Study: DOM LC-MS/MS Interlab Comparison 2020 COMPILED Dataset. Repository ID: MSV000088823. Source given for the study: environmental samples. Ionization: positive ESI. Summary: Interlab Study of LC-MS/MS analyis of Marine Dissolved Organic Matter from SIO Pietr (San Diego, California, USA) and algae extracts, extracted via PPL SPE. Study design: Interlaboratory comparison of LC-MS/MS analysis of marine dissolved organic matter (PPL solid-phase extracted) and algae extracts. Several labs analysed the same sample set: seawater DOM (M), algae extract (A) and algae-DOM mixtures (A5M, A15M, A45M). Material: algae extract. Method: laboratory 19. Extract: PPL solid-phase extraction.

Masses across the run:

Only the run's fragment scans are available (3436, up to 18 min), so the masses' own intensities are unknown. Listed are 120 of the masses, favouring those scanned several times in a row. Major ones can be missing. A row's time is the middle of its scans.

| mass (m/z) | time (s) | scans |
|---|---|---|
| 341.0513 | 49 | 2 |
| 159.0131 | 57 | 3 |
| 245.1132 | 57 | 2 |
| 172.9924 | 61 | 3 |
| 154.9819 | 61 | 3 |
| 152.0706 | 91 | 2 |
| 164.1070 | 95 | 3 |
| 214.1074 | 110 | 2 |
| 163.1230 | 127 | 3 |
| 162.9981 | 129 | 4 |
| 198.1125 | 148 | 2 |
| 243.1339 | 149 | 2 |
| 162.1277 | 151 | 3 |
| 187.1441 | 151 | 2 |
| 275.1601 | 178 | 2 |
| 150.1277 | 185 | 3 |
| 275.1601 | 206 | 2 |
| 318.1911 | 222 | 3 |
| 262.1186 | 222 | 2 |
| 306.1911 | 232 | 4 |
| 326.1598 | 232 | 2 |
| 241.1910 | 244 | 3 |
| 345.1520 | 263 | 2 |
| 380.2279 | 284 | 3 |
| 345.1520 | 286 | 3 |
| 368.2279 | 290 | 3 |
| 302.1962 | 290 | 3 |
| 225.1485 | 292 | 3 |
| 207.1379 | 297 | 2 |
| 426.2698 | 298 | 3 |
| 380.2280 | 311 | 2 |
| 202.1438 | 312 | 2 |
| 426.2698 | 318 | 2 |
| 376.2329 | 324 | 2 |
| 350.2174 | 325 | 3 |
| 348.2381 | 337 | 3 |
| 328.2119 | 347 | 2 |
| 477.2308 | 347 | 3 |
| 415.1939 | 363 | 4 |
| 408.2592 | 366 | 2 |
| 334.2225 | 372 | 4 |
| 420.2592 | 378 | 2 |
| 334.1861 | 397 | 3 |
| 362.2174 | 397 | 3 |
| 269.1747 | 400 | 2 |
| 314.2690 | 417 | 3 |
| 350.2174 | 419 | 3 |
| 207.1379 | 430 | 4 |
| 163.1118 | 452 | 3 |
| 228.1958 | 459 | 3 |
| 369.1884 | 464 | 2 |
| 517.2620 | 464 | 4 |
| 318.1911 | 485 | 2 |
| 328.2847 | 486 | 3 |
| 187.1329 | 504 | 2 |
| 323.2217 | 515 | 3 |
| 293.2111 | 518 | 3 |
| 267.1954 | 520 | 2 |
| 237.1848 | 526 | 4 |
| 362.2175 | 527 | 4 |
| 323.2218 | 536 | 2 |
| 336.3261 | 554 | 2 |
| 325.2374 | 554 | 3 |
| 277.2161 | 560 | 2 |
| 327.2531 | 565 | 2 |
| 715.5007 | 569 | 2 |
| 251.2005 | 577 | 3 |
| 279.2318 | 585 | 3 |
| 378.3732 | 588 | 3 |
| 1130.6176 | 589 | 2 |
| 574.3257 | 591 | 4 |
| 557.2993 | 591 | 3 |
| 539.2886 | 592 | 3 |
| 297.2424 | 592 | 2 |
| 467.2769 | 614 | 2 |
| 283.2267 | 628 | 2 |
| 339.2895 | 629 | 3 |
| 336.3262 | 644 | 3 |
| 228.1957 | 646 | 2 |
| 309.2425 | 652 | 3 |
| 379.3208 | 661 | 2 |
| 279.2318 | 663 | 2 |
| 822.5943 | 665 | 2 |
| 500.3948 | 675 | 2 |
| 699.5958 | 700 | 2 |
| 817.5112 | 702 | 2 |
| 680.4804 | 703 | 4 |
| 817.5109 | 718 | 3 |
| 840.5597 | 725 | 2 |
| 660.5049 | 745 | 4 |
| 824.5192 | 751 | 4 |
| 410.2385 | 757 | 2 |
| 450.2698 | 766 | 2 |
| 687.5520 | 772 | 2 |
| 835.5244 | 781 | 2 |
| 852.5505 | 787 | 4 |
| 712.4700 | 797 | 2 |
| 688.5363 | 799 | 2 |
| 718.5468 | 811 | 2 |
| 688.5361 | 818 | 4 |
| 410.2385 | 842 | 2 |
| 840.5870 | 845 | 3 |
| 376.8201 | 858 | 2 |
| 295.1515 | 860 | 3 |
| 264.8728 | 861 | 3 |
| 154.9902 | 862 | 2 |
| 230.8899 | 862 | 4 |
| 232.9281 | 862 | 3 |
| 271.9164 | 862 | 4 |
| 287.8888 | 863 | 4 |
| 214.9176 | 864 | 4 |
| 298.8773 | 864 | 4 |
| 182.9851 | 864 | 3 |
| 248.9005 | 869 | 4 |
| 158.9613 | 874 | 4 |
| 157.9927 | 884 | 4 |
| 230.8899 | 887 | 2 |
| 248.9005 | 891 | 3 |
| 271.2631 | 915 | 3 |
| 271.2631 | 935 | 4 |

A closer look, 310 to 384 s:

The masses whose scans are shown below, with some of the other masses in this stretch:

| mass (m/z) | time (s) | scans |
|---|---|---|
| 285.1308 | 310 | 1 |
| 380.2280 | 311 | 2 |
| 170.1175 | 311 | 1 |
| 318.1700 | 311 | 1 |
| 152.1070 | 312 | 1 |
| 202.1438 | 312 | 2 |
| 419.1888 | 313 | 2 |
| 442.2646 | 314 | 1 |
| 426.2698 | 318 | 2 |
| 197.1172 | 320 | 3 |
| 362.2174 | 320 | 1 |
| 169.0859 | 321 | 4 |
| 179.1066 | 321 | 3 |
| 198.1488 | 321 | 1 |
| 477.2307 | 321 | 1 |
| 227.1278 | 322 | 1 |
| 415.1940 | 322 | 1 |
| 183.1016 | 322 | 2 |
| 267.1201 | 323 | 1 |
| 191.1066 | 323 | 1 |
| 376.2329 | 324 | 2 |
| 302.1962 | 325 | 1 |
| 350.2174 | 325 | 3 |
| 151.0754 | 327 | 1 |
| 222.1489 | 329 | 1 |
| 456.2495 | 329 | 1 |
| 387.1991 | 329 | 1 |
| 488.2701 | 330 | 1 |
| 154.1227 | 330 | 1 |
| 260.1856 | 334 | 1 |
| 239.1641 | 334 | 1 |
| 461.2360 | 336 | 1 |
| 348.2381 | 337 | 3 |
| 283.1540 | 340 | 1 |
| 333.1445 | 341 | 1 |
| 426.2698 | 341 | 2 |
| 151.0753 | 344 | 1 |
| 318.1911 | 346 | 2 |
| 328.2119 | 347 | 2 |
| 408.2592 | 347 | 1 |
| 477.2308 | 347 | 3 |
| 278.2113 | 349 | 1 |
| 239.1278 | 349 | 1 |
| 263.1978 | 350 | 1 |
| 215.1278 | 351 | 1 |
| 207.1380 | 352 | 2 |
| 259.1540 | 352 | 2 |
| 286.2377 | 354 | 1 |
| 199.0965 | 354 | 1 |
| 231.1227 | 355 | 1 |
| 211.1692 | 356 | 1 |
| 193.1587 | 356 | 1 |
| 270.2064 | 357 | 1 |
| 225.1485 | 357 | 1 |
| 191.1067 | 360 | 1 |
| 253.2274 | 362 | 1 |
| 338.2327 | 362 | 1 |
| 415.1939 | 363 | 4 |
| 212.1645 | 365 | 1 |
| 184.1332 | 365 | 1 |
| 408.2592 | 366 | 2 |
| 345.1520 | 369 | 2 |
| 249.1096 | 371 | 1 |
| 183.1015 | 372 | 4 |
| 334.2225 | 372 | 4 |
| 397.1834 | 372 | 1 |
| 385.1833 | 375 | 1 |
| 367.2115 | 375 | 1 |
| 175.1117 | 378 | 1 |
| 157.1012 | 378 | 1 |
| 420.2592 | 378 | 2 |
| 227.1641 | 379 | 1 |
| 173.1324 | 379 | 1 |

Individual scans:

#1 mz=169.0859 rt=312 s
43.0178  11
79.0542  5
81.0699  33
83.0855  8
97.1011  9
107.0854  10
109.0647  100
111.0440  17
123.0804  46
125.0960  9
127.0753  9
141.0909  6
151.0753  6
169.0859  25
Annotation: Composition C9H13O3+; not identified further. Estimated probability 1.00.
Peaks:
169.0859 C9H13O3+ precursor
151.0753 C9H11O2+ (loss of H2O)
141.0909 C8H13O2+ (loss of CO)
127.0753 C7H11O2+ (loss of C2H2O)
111.0440 C6H7O2+ (loss of C3H6O)
109.0647 C7H9O+ (loss of C2H4O2)
107.0854 C8H11+ (loss of CH2O3)
97.1011 C7H13+ (loss of C2O3)
83.0855 C6H11+ (loss of C3H2O3)
81.0699 C6H9+ (loss of C3H4O3)
79.0542 C6H7+ (loss of C3H6O3)
43.0178 C2H3O+ (loss of C7H10O2)

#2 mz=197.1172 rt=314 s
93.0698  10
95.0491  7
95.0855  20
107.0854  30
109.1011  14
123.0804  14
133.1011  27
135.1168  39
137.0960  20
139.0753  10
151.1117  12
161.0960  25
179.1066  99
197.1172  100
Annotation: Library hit: Loliolide; C11H16O3; [M+H]+; CC1(C)CC(O)CC2(C)OC(=O)C=C12.
Peaks:
197.1172 C11H17O3+ precursor
179.1066 C11H15O2+ (loss of H2O)
161.0960 C11H13O+ (loss of 2 H2O)
151.1117 C10H15O+ (loss of CH2O2)
135.1168 C10H15+ (loss of CH2O3)
133.1011 C10H13+ (loss of CH2O2 + H2O)
109.1011 C8H13+ (loss of C3H4O3)
107.0854 C8H11+ (loss of C3H6O3)
95.0855 C7H11+ (loss of C4H6O3)
95.0491 C6H7O+ (loss of C5H10O2)
93.0698 C7H9+ (loss of C4H8O3)

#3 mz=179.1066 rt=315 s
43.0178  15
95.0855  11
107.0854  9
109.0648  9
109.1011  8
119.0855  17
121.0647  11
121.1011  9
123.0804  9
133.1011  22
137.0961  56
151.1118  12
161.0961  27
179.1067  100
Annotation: Composition C11H15O2+; not identified further. Estimated probability 1.00.
Peaks:
179.1067 C11H15O2+ precursor
161.0961 C11H13O+ (loss of H2O)
151.1118 C10H15O+ (loss of CO)
133.1011 C10H13+ (loss of CH2O2)
121.0647 C8H9O+ (loss of C3H6O)
119.0855 C9H11+ (loss of C2H4O2)
109.1011 C8H13+ (loss of C3H2O2)
109.0648 C7H9O+ (loss of C4H6O)
107.0854 C8H11+ (loss of C3H4O2)
95.0855 C7H11+ (loss of C4H4O2)
43.0178 C2H3O+ (loss of C9H12O)

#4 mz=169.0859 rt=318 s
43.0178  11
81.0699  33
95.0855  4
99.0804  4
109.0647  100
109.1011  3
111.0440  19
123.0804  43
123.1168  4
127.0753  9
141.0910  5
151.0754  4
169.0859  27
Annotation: Composition C9H13O3+; not identified further. Estimated probability 1.00.
Peaks:
169.0859 C9H13O3+ precursor
151.0754 C9H11O2+ (loss of H2O)
141.0910 C8H13O2+ (loss of CO)
127.0753 C7H11O2+ (loss of C2H2O)
111.0440 C6H7O2+ (loss of C3H6O)
109.0647 C7H9O+ (loss of C2H4O2)
99.0804 C6H11O+ (loss of C3H2O2)
95.0855 C7H11+ (loss of C2H2O3)
81.0699 C6H9+ (loss of C3H4O3)
43.0178 C2H3O+ (loss of C7H10O2)

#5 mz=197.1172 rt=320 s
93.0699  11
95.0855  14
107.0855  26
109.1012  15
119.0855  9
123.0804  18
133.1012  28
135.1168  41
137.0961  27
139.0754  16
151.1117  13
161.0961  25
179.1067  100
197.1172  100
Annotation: C11H16O3, [M+H]+: Loliolide or an isomer (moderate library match). CC1(C)CC(O)CC2(C)OC(=O)C=C12.
Peaks:
197.1172 C11H17O3+ precursor
179.1067 C11H15O2+ (loss of H2O)
161.0961 C11H13O+ (loss of 2 H2O)
151.1117 C10H15O+ (loss of CH2O2)
135.1168 C10H15+ (loss of CH2O3)
133.1012 C10H13+ (loss of CH2O2 + H2O)
119.0855 C9H11+ (loss of C2H6O3)
109.1012 C8H13+ (loss of C3H4O3)
107.0855 C8H11+ (loss of C3H6O3)
95.0855 C7H11+ (loss of C4H6O3)
93.0699 C7H9+ (loss of C4H8O3)

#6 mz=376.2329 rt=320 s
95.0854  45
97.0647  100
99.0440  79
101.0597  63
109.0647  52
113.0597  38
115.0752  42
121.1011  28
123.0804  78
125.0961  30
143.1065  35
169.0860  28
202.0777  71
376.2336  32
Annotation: Composition C18H34NO7+; not identified further. Estimated probability 0.95.
Peaks:
376.2336 C18H34NO7+ precursor
169.0860 C9H13O3+
143.1065 C8H15O2+
115.0752 C6H11O2+
113.0597 C6H9O2+
109.0647 C7H9O+
101.0597 C5H9O2+
99.0440 C5H7O2+
97.0647 C6H9O+
95.0854 C7H11+

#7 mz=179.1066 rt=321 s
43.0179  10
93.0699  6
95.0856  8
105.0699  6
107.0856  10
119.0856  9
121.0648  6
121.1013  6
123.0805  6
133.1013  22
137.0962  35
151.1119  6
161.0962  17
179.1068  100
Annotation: Composition C11H15O2+; not identified further. Estimated probability 1.00.
Peaks:
179.1068 C11H15O2+ precursor
161.0962 C11H13O+ (loss of H2O)
151.1119 C10H15O+ (loss of CO)
133.1013 C10H13+ (loss of CH2O2)
121.0648 C8H9O+ (loss of C3H6O)
119.0856 C9H11+ (loss of C2H4O2)
107.0856 C8H11+ (loss of C3H4O2)
105.0699 C8H9+ (loss of C3H6O2)
95.0856 C7H11+ (loss of C4H4O2)
93.0699 C7H9+ (loss of C4H6O2)
43.0179 C2H3O+ (loss of C9H12O)

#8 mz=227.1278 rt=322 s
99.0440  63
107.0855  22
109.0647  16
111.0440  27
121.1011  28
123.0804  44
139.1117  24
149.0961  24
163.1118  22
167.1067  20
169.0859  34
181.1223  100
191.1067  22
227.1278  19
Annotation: Ion C12H19O4+, likely [M+H]+ of C12H18O4; structure open. Estimated probability 0.84.
Peaks:
227.1278 C12H19O4+ precursor
191.1067 C12H15O2+ (loss of 2 H2O)
181.1223 C11H17O2+ (loss of CH2O2)
169.0859 C9H13O3+ (loss of C3H6O)
167.1067 C10H15O2+ (loss of C2H4O2)
163.1118 C11H15O+ (loss of CH2O2 + H2O)
149.0961 C10H13O+ (loss of C2H6O3)
139.1117 C9H15O+ (loss of C3H4O3)
111.0440 C6H7O2+ (loss of C6H12O2)
109.0647 C7H9O+ (loss of C5H10O3)
107.0855 C8H11+ (loss of C4H8O4)
99.0440 C5H7O2+ (loss of C7H12O2)

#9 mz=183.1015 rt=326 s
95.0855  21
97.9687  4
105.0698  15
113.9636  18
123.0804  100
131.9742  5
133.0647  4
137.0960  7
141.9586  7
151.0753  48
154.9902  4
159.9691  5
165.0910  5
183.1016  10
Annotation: Composition C10H15O3+; not identified further. Estimated probability 0.98.
Peaks:
183.1016 C10H15O3+ precursor
165.0910 C10H13O2+ (loss of H2O)
151.0753 C9H11O2+ (loss of CH4O)
105.0698 C8H9+ (loss of C2H6O3)
95.0855 C7H11+ (loss of C3H4O3)

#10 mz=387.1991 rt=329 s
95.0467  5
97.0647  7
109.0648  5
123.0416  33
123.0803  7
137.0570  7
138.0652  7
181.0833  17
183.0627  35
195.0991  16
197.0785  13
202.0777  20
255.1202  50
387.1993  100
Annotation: Ion C17H32NaO8+, likely [M+Na]+ of C17H32O8; structure open. Estimated probability 0.78.
Peaks:
387.1993 C17H32NaO8+ precursor
255.1202 C11H20NaO5+ (loss of C6H12O3)
197.0785 C8H14NaO4+ (loss of C9H18O4)
195.0991 C9H16NaO3+ (loss of C8H16O5)
183.0627 C7H12NaO4+
181.0833 C8H14NaO3+
137.0570 C6H10NaO2+
123.0416 C5H8NaO2+
109.0648 C7H9O+
97.0647 C6H9O+
95.0467 C4H8NaO+

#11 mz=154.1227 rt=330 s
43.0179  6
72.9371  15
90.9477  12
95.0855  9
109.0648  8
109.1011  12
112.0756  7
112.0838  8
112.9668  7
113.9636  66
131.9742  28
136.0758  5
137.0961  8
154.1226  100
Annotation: Best ion formula, uncertain: C9H16NO+.

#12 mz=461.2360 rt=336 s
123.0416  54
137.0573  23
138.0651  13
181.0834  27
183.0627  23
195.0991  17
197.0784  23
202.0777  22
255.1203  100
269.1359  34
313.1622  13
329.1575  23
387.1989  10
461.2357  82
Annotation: No confident match or formula.

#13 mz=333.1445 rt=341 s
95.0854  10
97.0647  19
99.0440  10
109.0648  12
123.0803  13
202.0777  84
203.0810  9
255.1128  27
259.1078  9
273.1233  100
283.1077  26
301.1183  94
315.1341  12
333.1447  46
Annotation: Best ion formula, uncertain: C17H21N2O5+. The call may need more than this one scan. Estimated probability 0.78.
Peaks:
333.1447 C17H21N2O5+ precursor
315.1341 C17H19N2O4+ (loss of H2O)
301.1183 C16H17N2O4+ (loss of CH4O)
283.1077 C16H15N2O3+
273.1233 C15H17N2O3+ (loss of C2H4O2)
259.1078 C14H15N2O3+ (loss of C3H6O2)
255.1128 C15H15N2O2+ (loss of C2H6O3)
109.0648 C7H9O+
99.0440 C5H7O2+
97.0647 C6H9O+
95.0854 C7H11+

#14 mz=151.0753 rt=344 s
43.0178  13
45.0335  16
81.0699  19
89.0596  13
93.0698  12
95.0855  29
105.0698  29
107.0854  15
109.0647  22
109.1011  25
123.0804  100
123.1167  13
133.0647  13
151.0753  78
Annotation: Composition C9H11O2+; not identified further. Estimated probability 1.00.
Peaks:
151.0753 C9H11O2+ precursor
133.0647 C9H9O+ (loss of H2O)
109.0647 C7H9O+ (loss of C2H2O)
107.0854 C8H11+ (loss of CO2)
105.0698 C8H9+ (loss of CH2O2)
95.0855 C7H11+ (loss of C2O2)
93.0698 C7H9+ (loss of C2H2O2)
81.0699 C6H9+ (loss of C3H2O2)
45.0335 C2H5O+ (loss of C7H6O)
43.0178 C2H3O+ (loss of C7H8O)

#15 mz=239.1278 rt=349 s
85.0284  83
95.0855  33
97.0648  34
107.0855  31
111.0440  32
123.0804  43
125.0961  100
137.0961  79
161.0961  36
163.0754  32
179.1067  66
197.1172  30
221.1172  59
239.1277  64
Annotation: Ion C13H19O4+, likely [M+H]+ of C13H18O4; structure open. Estimated probability 0.95.
Peaks:
239.1277 C13H19O4+ precursor
221.1172 C13H17O3+ (loss of H2O)
197.1172 C11H17O3+ (loss of C2H2O)
179.1067 C11H15O2+ (loss of C2H4O2)
163.0754 C10H11O2+ (loss of C3H8O2)
161.0961 C11H13O+ (loss of C2H6O3)
111.0440 C6H7O2+ (loss of C7H12O2)
107.0855 C8H11+ (loss of C5H8O4)
97.0648 C6H9O+ (loss of C7H10O3)
95.0855 C7H11+ (loss of C6H8O4)
85.0284 C4H5O2+ (loss of C9H14O2)

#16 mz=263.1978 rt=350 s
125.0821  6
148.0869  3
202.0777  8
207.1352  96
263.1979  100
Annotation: Ion C13H23N6+, likely [M+H]+ of C13H22N6; structure open. This scan alone may not settle the call. Estimated probability 0.87.
Possible structures for C13H22N6 [M+H]+ (probability):
CC(C)(C)Nc1nc(NC2CC2)nc(NC2CC2)n1 (in silico), p=0.13
not listed, p=0.87
Peaks:
263.1979 C13H23N6+ precursor
207.1352 C9H15N6+ (loss of C4H8)
125.0821 C5H9N4+ (loss of C8H14N2)

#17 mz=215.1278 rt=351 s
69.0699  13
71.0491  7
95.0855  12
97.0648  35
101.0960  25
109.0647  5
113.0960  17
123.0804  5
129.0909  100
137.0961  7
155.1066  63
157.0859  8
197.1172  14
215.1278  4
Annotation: Composition C11H19O4+; not identified further. Estimated probability 0.99.
Peaks:
215.1278 C11H19O4+ precursor
197.1172 C11H17O3+ (loss of H2O)
157.0859 C8H13O3+ (loss of C3H6O)
155.1066 C9H15O2+ (loss of C2H4O2)
129.0909 C7H13O2+ (loss of C4H6O2)
113.0960 C7H13O+ (loss of C4H6O3)
109.0647 C7H9O+ (loss of C4H10O3)
101.0960 C6H13O+ (loss of C5H6O3)
97.0648 C6H9O+ (loss of C5H10O3)
95.0855 C7H11+ (loss of C4H8O4)
71.0491 C4H7O+ (loss of C7H12O3)
69.0699 C5H9+ (loss of C6H10O4)

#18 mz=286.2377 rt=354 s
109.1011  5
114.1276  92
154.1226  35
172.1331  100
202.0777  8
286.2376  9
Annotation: Ion C16H32NO3+, likely [M+H]+ of C16H31NO3; structure open. Estimated probability 0.72.
Peaks:
286.2376 C16H32NO3+ precursor
172.1331 C9H18NO2+ (loss of C7H14O)
154.1226 C9H16NO+ (loss of C7H16O2)
114.1276 C7H16N+ (loss of C9H16O3)
109.1011 C8H13+ (loss of C8H19NO3)

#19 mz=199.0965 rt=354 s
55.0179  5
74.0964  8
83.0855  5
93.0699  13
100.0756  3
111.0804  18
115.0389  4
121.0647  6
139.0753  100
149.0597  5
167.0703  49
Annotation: Ion C10H15O4+, likely [M+H]+ of C10H14O4; structure open. Estimated probability 0.89.
Peaks:
167.0703 C9H11O3+ (loss of CH4O)
149.0597 C9H9O2+
139.0753 C8H11O2+ (loss of C2H4O2)
121.0647 C8H9O+ (loss of C2H6O3)
111.0804 C7H11O+ (loss of C3H4O3)
93.0699 C7H9+ (loss of C3H6O4)
83.0855 C6H11+ (loss of C4H4O4)
55.0179 C3H3O+ (loss of C7H12O3)

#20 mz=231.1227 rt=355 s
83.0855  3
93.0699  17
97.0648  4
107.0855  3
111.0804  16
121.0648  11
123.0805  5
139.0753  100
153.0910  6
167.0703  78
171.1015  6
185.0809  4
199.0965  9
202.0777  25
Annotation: Ion C11H19O5+, likely [M+H]+ of C11H18O5; structure open. Estimated probability 0.96.
Possible structures for C11H18O5 [M+H]+ (probability):
dimethyl 4-oxononanedioate, COC(=O)CCCCC(=O)CCC(=O)OC, p=0.18
not listed, p=0.82
Peaks:
199.0965 C10H15O4+ (loss of CH4O)
185.0809 C9H13O4+ (loss of C2H6O)
171.1015 C9H15O3+ (loss of C2H4O2)
167.0703 C9H11O3+
153.0910 C9H13O2+ (loss of C2H6O3)
139.0753 C8H11O2+ (loss of C3H8O3)
121.0648 C8H9O+
111.0804 C7H11O+ (loss of C4H8O4)
97.0648 C6H9O+ (loss of C5H10O4)
93.0699 C7H9+ (loss of C4H10O5)

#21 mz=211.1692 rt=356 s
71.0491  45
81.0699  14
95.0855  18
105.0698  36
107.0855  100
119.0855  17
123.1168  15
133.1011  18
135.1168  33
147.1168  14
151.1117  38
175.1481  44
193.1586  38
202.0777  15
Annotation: Ion C13H23O2+, likely [M+H]+ of C13H22O2; structure open. Estimated probability 0.89.
Possible structures for C13H22O2 [M+H]+ (probability):
CC(=O)CCC=C(C)CCC(=O)C(C)C (in silico), p=0.09
C=C1CCC(O)C(C)(C)C1CCC(C)=O, p=0.07
4-(4-hydroxy-2,6,6-trimethylcyclohexen-1-yl)butan-2-one, CC(=O)CCC1=C(C)CC(O)CC1(C)C, p=0.04
not listed, p=0.80
Peaks:
193.1586 C13H21O+ (loss of H2O)
175.1481 C13H19+ (loss of 2 H2O)
151.1117 C10H15O+ (loss of C3H8O)
147.1168 C11H15+
135.1168 C10H15+ (loss of C3H8O2)
133.1011 C10H13+
107.0855 C8H11+ (loss of C5H12O2)
105.0698 C8H9+
95.0855 C7H11+ (loss of C6H12O2)
81.0699 C6H9+ (loss of C7H14O2)
71.0491 C4H7O+ (loss of C9H16O)

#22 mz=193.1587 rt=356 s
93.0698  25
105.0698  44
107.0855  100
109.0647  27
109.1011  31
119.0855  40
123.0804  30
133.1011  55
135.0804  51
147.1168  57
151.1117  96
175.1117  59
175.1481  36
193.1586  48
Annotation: Comes out with scan 21, and together they fit one molecule, C13H22O2, as [M+H]+ there and [M+H-H2O]+ here. The ion is then C13H21O+.
Peaks:
193.1586 C13H21O+ precursor
175.1481 C13H19+ (loss of H2O)
151.1117 C10H15O+ (loss of C3H6)
147.1168 C11H15+ (loss of C2H6O)
135.0804 C9H11O+ (loss of C4H10)
133.1011 C10H13+ (loss of C3H8O)
119.0855 C9H11+ (loss of C4H10O)
109.1011 C8H13+ (loss of C5H8O)
109.0647 C7H9O+ (loss of C6H12)
107.0855 C8H11+ (loss of C5H10O)
105.0698 C8H9+ (loss of C5H12O)
93.0698 C7H9+ (loss of C6H12O)

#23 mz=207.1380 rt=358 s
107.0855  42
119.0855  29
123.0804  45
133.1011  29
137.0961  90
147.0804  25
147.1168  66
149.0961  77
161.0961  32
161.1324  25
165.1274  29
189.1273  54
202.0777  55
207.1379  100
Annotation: Composition C13H19O2+; not identified further. Estimated probability 0.99.
Peaks:
207.1379 C13H19O2+ precursor
189.1273 C13H17O+ (loss of H2O)
165.1274 C11H17O+ (loss of C2H2O)
161.1324 C12H17+ (loss of CH2O2)
161.0961 C11H13O+ (loss of C2H6O)
149.0961 C10H13O+ (loss of C3H6O)
147.1168 C11H15+ (loss of C2H4O2)
147.0804 C10H11O+ (loss of C3H8O)
133.1011 C10H13+ (loss of C3H6O2)
119.0855 C9H11+ (loss of C4H8O2)
107.0855 C8H11+ (loss of C5H8O2)

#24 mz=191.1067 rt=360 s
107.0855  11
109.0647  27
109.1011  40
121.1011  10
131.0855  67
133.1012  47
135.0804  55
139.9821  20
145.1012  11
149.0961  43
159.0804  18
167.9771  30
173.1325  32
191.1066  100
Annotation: Composition C12H15O2+; not identified further. Estimated probability 1.00.
Peaks:
191.1066 C12H15O2+ precursor
159.0804 C11H11O+ (loss of CH4O)
149.0961 C10H13O+ (loss of C2H2O)
145.1012 C11H13+ (loss of CH2O2)
135.0804 C9H11O+ (loss of C3H4O)
133.1012 C10H13+ (loss of C2H2O2)
131.0855 C10H11+ (loss of C2H4O2)
109.1011 C8H13+ (loss of C4H2O2)
109.0647 C7H9O+ (loss of C5H6O)
107.0855 C8H11+ (loss of C4H4O2)

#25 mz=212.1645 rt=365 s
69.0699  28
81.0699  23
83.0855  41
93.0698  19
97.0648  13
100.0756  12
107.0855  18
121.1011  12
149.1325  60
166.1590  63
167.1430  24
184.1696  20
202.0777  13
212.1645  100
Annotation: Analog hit: Dodecanedioic acid | O=C(O)CCCCCCCCCCC(=O)O | [M+H-H2O]+ | delta -0.9840 | +HN -O. That gives C12H22NO2+. The link is tentative.
Peaks:
212.1645 C12H22NO2+ precursor
167.1430 C11H19O+ (loss of CH3NO)
166.1590 C11H20N+ (loss of CH2O2)
149.1325 C11H17+ (loss of CH5NO2)
107.0855 C8H11+ (loss of C4H11NO2)
97.0648 C6H9O+ (loss of C6H13NO)
93.0698 C7H9+ (loss of C5H13NO2)
83.0855 C6H11+ (loss of C6H11NO2)
81.0699 C6H9+ (loss of C6H13NO2)
69.0699 C5H9+ (loss of C7H13NO2)

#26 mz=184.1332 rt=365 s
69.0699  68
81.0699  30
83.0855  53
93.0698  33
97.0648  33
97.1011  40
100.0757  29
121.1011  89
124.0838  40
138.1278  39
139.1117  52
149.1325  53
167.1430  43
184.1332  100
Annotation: Composition C10H18NO2+; not identified further. Estimated probability 0.99.
Peaks:
184.1332 C10H18NO2+ precursor
139.1117 C9H15O+ (loss of CH3NO)
138.1278 C9H16N+ (loss of CH2O2)
100.0757 C5H10NO+ (loss of C5H8O)
97.1011 C7H13+ (loss of C3H5NO2)
97.0648 C6H9O+ (loss of C4H9NO)
93.0698 C7H9+ (loss of C3H9NO2)
83.0855 C6H11+ (loss of C4H7NO2)
81.0699 C6H9+ (loss of C4H9NO2)
69.0699 C5H9+ (loss of C5H9NO2)

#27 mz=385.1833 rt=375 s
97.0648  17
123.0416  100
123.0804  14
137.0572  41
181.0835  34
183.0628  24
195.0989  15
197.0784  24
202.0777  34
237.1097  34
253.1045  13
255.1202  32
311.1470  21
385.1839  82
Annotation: Best ion formula, uncertain: C17H30NaO8+. Estimated probability 0.62.
Peaks:
385.1839 C17H30NaO8+ precursor
311.1470 C14H24NaO6+ (loss of C3H6O2)
255.1202 C11H20NaO5+ (loss of C6H10O3)
253.1045 C11H18NaO5+ (loss of C6H12O3)
237.1097 C11H18NaO4+ (loss of C6H12O4)
197.0784 C8H14NaO4+ (loss of C9H16O4)
195.0989 C9H16NaO3+ (loss of C8H14O5)
183.0628 C7H12NaO4+
181.0835 C8H14NaO3+
137.0572 C6H10NaO2+
123.0416 C5H8NaO2+
97.0648 C6H9O+

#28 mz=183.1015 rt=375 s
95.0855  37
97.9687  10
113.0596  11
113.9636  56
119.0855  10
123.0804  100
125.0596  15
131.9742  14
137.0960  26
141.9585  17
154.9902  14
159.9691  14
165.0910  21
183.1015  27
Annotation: Ion C10H15O3+, likely [M+H]+ of C10H14O3; structure open. Estimated probability 0.85.
Peaks:
183.1015 C10H15O3+ precursor
165.0910 C10H13O2+ (loss of H2O)
125.0596 C7H9O2+ (loss of C3H6O)
119.0855 C9H11+ (loss of CH2O2 + H2O)
113.0596 C6H9O2+ (loss of C4H6O)
95.0855 C7H11+ (loss of C3H4O3)

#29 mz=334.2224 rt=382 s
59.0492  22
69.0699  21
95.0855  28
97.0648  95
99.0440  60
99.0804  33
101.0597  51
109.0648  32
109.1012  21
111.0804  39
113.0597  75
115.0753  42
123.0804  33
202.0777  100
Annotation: Ion C16H32NO6+, likely [M+NH4]+ of C16H28O6; structure open. Estimated probability 0.93.
Peaks:
115.0753 C6H11O2+
113.0597 C6H9O2+
111.0804 C7H11O+
109.1012 C8H13+
109.0648 C7H9O+
101.0597 C5H9O2+
99.0804 C6H11O+
99.0440 C5H7O2+
97.0648 C6H9O+
95.0855 C7H11+
69.0699 C5H9+
59.0492 C3H7O+

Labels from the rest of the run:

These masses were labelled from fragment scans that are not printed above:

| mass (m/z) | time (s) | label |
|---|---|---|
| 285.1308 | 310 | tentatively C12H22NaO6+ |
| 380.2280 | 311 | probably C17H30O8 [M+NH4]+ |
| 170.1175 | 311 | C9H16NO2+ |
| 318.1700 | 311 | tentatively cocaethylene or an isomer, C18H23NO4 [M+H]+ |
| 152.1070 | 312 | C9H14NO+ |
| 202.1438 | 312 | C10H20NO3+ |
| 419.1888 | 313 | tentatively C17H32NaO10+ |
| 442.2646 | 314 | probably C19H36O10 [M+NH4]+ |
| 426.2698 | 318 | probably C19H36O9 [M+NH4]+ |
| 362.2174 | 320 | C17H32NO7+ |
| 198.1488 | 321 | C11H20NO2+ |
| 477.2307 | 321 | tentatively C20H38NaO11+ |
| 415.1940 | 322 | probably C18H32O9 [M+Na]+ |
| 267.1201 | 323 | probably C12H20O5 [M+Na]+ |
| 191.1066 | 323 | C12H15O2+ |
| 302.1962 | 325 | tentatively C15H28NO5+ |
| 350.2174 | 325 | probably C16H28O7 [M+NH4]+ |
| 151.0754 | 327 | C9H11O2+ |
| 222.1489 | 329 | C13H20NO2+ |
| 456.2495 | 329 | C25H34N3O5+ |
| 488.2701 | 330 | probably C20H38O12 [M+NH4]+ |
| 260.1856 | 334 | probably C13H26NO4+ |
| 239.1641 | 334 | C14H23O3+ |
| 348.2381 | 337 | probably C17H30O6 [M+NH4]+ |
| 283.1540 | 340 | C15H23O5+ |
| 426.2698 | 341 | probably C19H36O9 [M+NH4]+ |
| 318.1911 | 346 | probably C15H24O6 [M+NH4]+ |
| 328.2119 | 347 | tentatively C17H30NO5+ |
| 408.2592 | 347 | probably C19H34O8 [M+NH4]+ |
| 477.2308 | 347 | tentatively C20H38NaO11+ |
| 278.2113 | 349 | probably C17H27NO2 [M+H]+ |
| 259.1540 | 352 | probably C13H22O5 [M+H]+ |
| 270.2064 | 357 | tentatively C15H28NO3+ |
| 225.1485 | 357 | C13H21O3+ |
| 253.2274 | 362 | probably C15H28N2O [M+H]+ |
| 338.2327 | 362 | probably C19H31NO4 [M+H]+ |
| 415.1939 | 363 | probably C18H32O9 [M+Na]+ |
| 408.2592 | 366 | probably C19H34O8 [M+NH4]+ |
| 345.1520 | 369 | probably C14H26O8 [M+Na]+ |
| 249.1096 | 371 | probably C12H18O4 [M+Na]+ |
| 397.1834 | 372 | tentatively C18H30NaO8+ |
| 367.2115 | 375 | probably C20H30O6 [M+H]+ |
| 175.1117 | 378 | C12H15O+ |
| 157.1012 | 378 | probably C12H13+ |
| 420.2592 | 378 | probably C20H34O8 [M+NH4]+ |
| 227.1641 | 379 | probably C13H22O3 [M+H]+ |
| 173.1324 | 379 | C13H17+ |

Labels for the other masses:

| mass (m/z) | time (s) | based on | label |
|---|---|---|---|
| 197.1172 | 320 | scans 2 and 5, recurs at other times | putatively Loliolide, C11H16O3 [M+H]+ (perhaps background, or a peak's tail) |
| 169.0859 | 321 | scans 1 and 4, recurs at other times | C9H13O3+ (perhaps background, or a peak's tail) |
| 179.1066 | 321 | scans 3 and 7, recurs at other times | C11H15O2+ (perhaps background, or a peak's tail) |
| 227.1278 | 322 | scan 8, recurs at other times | probably C12H18O4 [M+H]+ (perhaps background, or a peak's tail) |
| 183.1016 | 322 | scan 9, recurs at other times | C10H15O3+ (perhaps background, or a peak's tail) |
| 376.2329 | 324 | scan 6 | C18H34NO7+ |
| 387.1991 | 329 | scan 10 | probably C17H32O8 [M+Na]+ |
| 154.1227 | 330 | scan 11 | tentatively C9H16NO+ |
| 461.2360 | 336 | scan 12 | unknown |
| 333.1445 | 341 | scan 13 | tentatively C17H21N2O5+ |
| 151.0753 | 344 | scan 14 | C9H11O2+ |
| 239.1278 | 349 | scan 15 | probably C13H18O4 [M+H]+ |
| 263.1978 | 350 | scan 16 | probably C13H22N6 [M+H]+ |
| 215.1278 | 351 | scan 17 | C11H19O4+ |
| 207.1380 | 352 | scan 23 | C13H19O2+ |
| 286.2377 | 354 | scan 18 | probably C16H31NO3 [M+H]+ |
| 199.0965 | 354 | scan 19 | probably C10H14O4 [M+H]+ |
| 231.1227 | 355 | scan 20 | probably C11H18O5 [M+H]+ |
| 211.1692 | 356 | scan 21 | probably C13H22O2 [M+H]+ |
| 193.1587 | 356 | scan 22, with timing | probably [M+H-H2O]+ of the molecule that gives 211.1692 (C13H22O2) |
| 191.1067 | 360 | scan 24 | C12H15O2+ |
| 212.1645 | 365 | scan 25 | C12H22NO2+ |
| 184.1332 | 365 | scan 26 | C10H18NO2+ |
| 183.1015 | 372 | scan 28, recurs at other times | probably C10H14O3 [M+H]+ (perhaps background, or a peak's tail) |
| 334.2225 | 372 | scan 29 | probably C16H28O6 [M+NH4]+ |
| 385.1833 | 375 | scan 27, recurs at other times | tentatively C17H30NaO8+ (perhaps background, or a peak's tail) |

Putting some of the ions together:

- At 356 s, 2 masses probably come from one molecule, C13H22O2: 211.1692 [M+H]+ and 193.1587 [M+H-H2O]+.